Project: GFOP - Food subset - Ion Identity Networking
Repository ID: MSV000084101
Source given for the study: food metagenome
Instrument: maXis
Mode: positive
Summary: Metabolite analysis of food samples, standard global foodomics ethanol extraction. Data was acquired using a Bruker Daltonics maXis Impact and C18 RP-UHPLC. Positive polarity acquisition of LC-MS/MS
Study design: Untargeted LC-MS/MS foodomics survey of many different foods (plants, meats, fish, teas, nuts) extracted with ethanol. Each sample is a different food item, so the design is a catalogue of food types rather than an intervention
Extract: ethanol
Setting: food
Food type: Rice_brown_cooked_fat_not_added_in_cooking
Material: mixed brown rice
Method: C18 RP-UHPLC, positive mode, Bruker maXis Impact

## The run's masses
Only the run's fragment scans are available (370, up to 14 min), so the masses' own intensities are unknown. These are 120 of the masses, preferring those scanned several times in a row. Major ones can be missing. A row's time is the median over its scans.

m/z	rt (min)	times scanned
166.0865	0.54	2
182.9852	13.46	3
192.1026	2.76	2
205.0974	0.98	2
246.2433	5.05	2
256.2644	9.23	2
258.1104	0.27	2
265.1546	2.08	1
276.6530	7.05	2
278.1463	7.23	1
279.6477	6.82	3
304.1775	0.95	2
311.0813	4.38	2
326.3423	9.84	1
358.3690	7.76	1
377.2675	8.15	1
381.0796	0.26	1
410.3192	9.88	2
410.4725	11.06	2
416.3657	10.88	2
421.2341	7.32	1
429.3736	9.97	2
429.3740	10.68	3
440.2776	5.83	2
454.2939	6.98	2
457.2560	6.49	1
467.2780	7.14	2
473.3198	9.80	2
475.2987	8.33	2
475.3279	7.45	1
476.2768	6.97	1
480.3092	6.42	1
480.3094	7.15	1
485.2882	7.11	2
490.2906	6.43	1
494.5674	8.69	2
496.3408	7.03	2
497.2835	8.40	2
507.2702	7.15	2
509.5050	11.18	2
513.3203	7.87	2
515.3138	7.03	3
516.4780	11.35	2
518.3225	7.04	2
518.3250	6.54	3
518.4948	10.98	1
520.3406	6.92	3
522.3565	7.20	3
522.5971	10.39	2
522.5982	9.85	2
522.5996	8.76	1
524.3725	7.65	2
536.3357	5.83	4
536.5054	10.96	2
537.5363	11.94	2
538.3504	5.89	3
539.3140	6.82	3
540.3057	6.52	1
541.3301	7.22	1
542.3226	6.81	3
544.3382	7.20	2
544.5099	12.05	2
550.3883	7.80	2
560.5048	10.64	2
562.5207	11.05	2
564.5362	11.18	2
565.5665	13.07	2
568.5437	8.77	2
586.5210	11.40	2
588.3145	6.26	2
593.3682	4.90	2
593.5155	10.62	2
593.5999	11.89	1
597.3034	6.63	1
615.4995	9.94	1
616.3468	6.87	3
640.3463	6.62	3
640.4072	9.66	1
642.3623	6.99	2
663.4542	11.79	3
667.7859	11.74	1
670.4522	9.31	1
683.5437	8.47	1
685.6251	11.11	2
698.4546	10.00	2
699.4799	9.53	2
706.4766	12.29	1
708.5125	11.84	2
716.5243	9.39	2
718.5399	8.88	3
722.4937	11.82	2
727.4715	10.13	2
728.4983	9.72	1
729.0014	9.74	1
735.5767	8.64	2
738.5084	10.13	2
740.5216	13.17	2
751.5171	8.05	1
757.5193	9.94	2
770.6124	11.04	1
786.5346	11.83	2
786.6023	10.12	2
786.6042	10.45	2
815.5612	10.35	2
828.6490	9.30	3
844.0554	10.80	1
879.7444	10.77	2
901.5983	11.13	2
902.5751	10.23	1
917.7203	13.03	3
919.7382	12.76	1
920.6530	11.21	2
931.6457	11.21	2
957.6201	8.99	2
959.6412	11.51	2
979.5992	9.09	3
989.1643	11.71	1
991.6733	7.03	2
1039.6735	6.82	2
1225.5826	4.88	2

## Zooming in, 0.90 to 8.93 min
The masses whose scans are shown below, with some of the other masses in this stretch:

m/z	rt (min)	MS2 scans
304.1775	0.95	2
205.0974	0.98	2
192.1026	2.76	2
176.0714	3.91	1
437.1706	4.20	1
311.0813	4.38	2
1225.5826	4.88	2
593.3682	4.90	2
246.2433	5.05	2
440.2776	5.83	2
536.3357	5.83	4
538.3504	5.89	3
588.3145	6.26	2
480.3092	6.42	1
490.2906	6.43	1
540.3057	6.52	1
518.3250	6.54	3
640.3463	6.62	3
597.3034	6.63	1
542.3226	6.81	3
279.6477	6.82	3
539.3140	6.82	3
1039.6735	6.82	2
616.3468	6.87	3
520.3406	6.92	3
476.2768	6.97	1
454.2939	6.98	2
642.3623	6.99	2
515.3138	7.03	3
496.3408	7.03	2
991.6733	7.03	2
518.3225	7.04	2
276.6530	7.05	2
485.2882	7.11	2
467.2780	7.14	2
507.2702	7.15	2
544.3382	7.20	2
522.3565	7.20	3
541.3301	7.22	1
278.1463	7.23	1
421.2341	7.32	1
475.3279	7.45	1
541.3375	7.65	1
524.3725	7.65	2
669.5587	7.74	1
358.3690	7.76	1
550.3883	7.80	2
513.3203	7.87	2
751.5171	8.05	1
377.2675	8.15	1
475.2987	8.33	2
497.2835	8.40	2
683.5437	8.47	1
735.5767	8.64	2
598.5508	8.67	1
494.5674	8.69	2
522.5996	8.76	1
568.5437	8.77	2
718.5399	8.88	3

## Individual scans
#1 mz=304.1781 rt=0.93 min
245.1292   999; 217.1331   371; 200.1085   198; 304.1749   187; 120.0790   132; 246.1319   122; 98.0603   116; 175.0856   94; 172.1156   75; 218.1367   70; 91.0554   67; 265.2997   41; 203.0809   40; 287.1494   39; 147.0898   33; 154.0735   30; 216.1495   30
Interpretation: [M+H]+ of C15H21N5O2; probably N=C(N)NCCCC1NC(=O)C(Cc2ccccc2)NC1=O or a near isomer. Confidence 0.79. Likely class: Carboxylic acids and derivatives.

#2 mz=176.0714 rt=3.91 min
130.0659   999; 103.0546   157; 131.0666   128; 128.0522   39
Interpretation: [M+H]+ of C10H9NO2, probably Indole-3-acetic acid, O=C(O)Cc1c[nH]c2ccccc12. Confidence 0.71. Likely class: Indoles and derivatives.
Structure candidates for C10H9NO2 [M+H]+, most likely first:
- Indole-3-acetic acid, O=C(O)Cc1c[nH]c2ccccc12, p=0.71
- other, p=0.29

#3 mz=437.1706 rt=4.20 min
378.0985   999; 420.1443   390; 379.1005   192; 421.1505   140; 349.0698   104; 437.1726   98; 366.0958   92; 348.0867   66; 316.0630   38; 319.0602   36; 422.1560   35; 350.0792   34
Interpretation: Formula candidates: C16H29N4O8S+ 0.43. Mass differences fit NH3 to 420.1443, C3H9N to 378.0985.

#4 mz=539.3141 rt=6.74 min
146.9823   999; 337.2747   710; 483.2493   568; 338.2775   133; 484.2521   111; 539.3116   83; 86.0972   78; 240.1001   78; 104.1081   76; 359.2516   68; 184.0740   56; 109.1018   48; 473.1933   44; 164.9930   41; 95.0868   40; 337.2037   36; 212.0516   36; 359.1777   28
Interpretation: Ion formula probably C29H48O7P+. Another ion of the same compound would help confirm this.

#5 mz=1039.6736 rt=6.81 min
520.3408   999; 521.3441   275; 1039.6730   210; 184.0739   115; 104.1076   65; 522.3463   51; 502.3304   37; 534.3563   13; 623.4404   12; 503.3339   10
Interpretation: Ion formula probably C52H101N2O14P2+. Some main peaks are unassigned, so the spectrum may be mixed.

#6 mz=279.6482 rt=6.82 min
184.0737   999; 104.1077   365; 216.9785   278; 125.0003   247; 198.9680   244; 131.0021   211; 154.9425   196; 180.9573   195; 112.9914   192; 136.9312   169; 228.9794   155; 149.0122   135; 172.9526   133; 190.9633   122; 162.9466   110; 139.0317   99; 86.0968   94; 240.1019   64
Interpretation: Not annotated.

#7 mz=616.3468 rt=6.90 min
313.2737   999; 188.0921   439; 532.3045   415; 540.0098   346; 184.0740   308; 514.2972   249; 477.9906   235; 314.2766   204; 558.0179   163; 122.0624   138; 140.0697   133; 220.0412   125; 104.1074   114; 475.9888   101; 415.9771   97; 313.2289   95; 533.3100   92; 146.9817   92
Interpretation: Likely formula C27H54NO12P ([M+H]+, ion C27H55NO12P+). Confidence 0.88. Likely class: Glycerophospholipids.
Structure candidates for C27H54NO12P [M+H]+, most likely first:
- CCCCCCCCCCCCCCCC(=O)OCC(O)COP(=O)(O)OCCNCC1(O)OCC(O)C(O)C1O, p=0.41
- CCCCCCCCCCCCCCCC(=O)OC(CO)COP(=O)(O)OCCNCC1(O)OCC(O)C(O)C1O, p=0.13
- other, p=0.46

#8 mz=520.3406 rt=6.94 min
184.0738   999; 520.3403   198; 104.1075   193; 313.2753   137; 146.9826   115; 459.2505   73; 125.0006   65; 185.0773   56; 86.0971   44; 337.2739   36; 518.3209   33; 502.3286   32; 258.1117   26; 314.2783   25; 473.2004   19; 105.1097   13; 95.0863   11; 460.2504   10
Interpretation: A weak lead: LPC 18:2, C26H50NO7P, [M+H]+. Confidence 0.54.

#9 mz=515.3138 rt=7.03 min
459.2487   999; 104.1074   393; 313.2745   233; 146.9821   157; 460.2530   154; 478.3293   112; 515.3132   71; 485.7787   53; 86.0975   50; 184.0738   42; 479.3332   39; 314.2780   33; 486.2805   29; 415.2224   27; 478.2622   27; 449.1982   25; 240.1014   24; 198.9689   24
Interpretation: Formula candidates: C29H43N2O6+ 0.13. Fragments with one fitting formula: 104.1074 C5H14NO+.

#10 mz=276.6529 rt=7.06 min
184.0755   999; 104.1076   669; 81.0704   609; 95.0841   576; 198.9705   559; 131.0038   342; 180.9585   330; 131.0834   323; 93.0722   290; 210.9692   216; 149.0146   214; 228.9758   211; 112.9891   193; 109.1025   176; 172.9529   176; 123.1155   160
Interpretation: Likely inorganic or metal-containing ion. A better scan would help confirm this. Confidence 0.76.

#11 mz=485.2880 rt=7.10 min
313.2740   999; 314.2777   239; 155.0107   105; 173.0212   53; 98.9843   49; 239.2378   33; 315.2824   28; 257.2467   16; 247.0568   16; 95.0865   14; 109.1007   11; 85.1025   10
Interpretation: [M+H]+ of LPG 16:0, C22H45O9P; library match, given at the level the spectrum supports.

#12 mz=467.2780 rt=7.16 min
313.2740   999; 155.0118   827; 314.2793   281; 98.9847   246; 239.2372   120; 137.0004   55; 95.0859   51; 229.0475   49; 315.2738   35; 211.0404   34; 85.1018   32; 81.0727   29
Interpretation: Comes out with scan 11, and together they fit one molecule, C22H45O9P, as [M+H]+ there and [M+H-H2O]+ here. The ion is then C22H44O8P+.

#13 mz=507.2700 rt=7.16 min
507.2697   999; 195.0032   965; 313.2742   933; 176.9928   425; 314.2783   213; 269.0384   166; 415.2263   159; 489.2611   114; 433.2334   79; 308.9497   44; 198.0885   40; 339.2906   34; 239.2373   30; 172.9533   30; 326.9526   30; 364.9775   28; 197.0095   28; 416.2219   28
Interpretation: Appears at about the same time as scan 11, and together they fit one molecule, C22H45O9P, as [M+H]+ there and [M+Na]+ here. [M+Na]+ of LPG 16:0, C22H45O9P. Confidence 0.90.

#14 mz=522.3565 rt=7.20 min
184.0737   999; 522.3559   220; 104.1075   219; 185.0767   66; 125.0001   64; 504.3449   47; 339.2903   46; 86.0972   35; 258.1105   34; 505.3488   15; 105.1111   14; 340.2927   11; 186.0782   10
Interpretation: [M+H]+ of LPC 18:1, C26H52NO7P (rule-based lipid annotation).

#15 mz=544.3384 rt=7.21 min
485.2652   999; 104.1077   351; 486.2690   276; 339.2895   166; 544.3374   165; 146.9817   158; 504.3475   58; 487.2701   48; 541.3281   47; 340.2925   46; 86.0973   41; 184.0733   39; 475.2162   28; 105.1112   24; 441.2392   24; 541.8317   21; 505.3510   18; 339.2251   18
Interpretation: Elutes with scan 14, and together they fit one molecule, C26H52NO7P, as [M+H]+ there and [M+Na]+ here. Tentative: LPC 18:1 (C26H52NO7P, [M+Na]+).

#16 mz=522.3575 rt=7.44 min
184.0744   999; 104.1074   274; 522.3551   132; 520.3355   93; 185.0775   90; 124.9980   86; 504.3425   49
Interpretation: lysophosphatidylcholine; LPC 18:1; C26H52NO7P; [M+H]+.

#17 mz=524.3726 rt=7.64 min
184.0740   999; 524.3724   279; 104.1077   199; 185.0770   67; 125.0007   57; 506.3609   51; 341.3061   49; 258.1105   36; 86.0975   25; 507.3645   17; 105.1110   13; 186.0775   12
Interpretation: [M+H]+ of LPC 18:0, C26H54NO7P (rule-based lipid annotation).

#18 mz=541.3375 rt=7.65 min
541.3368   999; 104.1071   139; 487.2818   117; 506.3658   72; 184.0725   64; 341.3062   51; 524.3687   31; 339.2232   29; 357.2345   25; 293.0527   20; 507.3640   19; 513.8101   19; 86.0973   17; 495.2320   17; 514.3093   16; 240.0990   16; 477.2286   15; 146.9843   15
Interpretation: Fragments with one fitting formula: 104.1071 C5H14NO+, 86.0973 C5H12N+.

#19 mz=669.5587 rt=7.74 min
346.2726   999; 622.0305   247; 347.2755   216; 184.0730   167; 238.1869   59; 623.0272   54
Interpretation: Ion formula probably C40H74N2NaO4+. Confidence 0.76.

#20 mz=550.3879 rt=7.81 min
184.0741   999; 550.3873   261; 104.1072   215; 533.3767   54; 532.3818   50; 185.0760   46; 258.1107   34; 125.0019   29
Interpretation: Lipid: LPC 20:1 (C28H56NO7P, [M+H]+). Double-bond position and branching are not determined.

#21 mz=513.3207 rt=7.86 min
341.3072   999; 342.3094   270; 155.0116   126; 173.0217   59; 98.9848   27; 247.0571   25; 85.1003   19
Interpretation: Likely the lipid LPG 18:0 (C24H49O9P, [M+H]+). Confidence 0.75.

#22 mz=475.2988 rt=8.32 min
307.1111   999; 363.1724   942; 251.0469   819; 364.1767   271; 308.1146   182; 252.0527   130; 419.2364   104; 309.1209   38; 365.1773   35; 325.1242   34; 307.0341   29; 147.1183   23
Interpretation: Likely formula C28H43O4P ([M+H]+, ion C28H44O4P+). Confidence 0.90. Likely class: Organic phosphoric acids and derivatives.

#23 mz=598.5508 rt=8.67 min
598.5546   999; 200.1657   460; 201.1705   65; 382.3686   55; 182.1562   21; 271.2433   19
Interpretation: Ion formula probably C35H72N3O4+. Confidence 0.50.

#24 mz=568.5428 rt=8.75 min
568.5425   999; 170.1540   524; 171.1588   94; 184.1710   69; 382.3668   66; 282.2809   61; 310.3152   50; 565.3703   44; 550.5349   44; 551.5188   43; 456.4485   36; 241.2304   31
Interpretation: Formula candidates: C34H70N3O3+ 0.82. If right, neutral C34H69N3O3, [M+H]+.

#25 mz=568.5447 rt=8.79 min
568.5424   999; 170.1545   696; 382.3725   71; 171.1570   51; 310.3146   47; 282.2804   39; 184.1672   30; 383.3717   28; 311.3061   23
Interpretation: Formula candidates: C39H70NO+ 0.24.

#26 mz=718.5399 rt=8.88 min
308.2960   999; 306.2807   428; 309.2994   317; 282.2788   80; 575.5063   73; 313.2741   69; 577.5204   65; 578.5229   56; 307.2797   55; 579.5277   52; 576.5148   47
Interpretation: [M+H]+ of PE 34:1, C39H76NO8P. Confidence 0.94.

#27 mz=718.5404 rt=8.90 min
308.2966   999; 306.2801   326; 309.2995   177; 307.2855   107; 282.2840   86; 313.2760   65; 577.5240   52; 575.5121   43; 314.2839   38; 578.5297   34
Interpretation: [M+H]+ of PE 34:1, C39H76NO8P. Confidence 0.94.

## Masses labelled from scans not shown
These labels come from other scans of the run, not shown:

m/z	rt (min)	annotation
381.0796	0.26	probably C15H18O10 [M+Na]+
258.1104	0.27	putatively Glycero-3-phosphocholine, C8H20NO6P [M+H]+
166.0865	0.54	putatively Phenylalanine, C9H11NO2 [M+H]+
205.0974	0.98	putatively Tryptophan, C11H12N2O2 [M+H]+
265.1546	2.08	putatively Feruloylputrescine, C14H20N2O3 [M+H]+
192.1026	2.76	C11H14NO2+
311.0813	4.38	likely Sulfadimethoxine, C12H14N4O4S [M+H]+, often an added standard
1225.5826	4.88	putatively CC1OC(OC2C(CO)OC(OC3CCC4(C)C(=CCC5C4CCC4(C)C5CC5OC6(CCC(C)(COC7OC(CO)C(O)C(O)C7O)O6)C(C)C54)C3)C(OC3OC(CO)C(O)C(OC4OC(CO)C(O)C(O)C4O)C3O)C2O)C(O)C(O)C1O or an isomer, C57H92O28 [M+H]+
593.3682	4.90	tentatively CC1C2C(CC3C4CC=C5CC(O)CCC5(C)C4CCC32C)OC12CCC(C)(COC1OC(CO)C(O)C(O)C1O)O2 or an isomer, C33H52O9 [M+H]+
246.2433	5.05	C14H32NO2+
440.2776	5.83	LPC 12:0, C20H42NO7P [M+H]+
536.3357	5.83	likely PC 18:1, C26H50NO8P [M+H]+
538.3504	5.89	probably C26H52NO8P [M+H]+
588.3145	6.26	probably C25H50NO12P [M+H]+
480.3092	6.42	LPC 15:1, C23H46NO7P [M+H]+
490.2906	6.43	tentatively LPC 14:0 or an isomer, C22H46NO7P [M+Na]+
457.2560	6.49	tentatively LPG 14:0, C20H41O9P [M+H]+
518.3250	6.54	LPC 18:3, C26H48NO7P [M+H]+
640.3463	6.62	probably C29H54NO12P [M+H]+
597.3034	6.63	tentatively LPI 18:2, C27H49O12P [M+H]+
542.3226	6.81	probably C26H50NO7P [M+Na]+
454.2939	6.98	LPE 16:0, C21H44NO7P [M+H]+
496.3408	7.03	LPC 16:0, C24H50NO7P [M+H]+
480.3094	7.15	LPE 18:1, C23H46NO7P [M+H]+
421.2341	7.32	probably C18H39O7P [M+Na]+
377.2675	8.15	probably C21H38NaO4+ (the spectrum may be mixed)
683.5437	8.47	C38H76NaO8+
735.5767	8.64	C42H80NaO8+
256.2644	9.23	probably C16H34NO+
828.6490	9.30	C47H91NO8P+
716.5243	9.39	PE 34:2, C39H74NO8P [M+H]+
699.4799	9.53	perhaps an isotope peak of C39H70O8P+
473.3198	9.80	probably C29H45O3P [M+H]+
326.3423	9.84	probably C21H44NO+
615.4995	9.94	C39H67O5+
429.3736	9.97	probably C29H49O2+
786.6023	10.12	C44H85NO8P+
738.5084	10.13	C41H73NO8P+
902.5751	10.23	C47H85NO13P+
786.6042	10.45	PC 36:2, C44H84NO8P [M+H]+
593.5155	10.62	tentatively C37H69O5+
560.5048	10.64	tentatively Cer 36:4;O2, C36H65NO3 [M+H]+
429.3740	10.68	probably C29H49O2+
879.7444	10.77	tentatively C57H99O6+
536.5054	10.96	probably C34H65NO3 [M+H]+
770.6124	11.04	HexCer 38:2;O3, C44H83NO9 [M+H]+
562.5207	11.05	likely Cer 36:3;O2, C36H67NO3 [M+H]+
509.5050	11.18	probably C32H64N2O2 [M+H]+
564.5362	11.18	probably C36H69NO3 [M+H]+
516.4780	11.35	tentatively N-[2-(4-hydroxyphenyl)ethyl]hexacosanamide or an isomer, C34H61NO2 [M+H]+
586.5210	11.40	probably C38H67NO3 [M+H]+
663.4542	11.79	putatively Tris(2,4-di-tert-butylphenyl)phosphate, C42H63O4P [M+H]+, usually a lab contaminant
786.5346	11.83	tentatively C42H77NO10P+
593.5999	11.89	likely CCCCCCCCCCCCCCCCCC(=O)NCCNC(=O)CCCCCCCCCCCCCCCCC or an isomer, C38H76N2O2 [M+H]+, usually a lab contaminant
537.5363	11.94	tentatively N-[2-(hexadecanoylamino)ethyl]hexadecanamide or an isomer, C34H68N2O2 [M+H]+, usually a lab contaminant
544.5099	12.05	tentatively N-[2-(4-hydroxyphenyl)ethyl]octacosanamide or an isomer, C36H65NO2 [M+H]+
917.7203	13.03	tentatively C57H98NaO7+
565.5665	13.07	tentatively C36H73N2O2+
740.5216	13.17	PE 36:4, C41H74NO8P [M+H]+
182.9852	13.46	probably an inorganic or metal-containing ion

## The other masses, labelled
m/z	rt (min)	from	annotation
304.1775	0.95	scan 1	likely N=C(N)NCCCC1NC(=O)C(Cc2ccccc2)NC1=O or an isomer, C15H21N5O2 [M+H]+
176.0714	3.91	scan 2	likely Indole-3-acetic acid, C10H9NO2 [M+H]+
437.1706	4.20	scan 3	unassigned
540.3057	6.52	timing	probably [M+Na]+ of the molecule that gives 518.3250 (LPC 18:3)
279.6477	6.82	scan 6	unassigned
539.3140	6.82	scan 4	tentatively C29H48O7P+
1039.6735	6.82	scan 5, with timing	probably [2M+H]+ of the molecule that gives 542.3226 (C26H50NO7P)
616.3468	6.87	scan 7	probably C27H54NO12P [M+H]+
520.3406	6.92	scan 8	tentatively LPC 18:2, C26H50NO7P [M+H]+
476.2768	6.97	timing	probably [M+Na]+ of the molecule that gives 454.2939 (LPE 16:0)
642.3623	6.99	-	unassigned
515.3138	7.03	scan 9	unassigned
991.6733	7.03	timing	probably [2M+H]+ of the molecule that gives 496.3408 (LPC 16:0)
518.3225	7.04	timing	probably [M+Na]+ of the molecule that gives 496.3408 (LPC 16:0)
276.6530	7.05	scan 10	probably an inorganic or metal-containing ion
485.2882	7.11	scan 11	putatively LPG 16:0, C22H45O9P [M+H]+
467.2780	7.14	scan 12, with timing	probably [M+H-H2O]+ of the molecule that gives 485.2882 (putatively LPG 16:0)
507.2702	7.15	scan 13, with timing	probably [M+Na]+ of the molecule that gives 485.2882 (putatively LPG 16:0)
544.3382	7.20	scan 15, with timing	probably [M+Na]+ of the molecule that gives 522.3565 (LPC 18:1)
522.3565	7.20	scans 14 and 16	LPC 18:1, C26H52NO7P [M+H]+
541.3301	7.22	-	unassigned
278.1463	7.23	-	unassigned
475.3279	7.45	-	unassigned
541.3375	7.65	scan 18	unassigned
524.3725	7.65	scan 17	LPC 18:0, C26H54NO7P [M+H]+
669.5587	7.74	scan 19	tentatively C40H74N2NaO4+
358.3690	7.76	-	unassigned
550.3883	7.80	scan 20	LPC 20:1, C28H56NO7P [M+H]+
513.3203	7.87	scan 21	likely LPG 18:0, C24H49O9P [M+H]+
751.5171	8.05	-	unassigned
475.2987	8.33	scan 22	probably C28H43O4P [M+H]+
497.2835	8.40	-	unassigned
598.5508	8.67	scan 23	tentatively C35H72N3O4+
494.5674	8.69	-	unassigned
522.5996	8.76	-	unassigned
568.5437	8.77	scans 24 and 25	unassigned
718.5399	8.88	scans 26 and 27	PE 34:1, C39H76NO8P [M+H]+
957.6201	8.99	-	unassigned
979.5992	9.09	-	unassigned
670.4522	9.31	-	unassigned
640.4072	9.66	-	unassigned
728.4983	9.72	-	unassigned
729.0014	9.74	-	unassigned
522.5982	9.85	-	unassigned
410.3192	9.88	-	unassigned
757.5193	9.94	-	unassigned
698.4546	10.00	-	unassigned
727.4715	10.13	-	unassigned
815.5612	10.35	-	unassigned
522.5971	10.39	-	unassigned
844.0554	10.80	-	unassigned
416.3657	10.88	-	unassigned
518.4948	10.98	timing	probably [M+H-H2O]+ of the molecule that gives 536.5054 (C34H65NO3)
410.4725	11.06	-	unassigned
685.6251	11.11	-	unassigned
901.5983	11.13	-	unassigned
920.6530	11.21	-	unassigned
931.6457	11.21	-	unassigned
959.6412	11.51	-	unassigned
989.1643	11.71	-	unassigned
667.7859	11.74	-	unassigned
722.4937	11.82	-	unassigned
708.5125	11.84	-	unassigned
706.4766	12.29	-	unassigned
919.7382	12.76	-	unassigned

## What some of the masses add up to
- At 6.54 min, 2 masses probably come from one molecule, LPC 18:3 (C26H48NO7P): 518.3250 [M+H]+ and 540.3057 [M+Na]+.
- At 6.81 min, 2 masses probably come from one molecule, C26H50NO7P: 542.3226 [M+Na]+ and 1039.6735 [2M+H]+.
- At 6.98 min, 2 masses probably come from one molecule, LPE 16:0 (C21H44NO7P): 454.2939 [M+H]+ and 476.2768 [M+Na]+.
- At 7.03 min, 3 masses probably come from one molecule, LPC 16:0 (C24H50NO7P): 496.3408 [M+H]+, 518.3225 [M+Na]+ and 991.6733 [2M+H]+.
- At 7.11 min, 3 masses probably come from one molecule, putatively LPG 16:0 (C22H45O9P): 485.2882 [M+H]+, 507.2702 [M+Na]+ and 467.2780 [M+H-H2O]+.
- At 7.20 min, 2 masses probably come from one molecule, LPC 18:1 (C26H52NO7P): 522.3565 [M+H]+ and 544.3382 [M+Na]+.
- At 10.96 min, 2 masses probably come from one molecule, C34H65NO3: 536.5054 [M+H]+ and 518.4948 [M+H-H2O]+.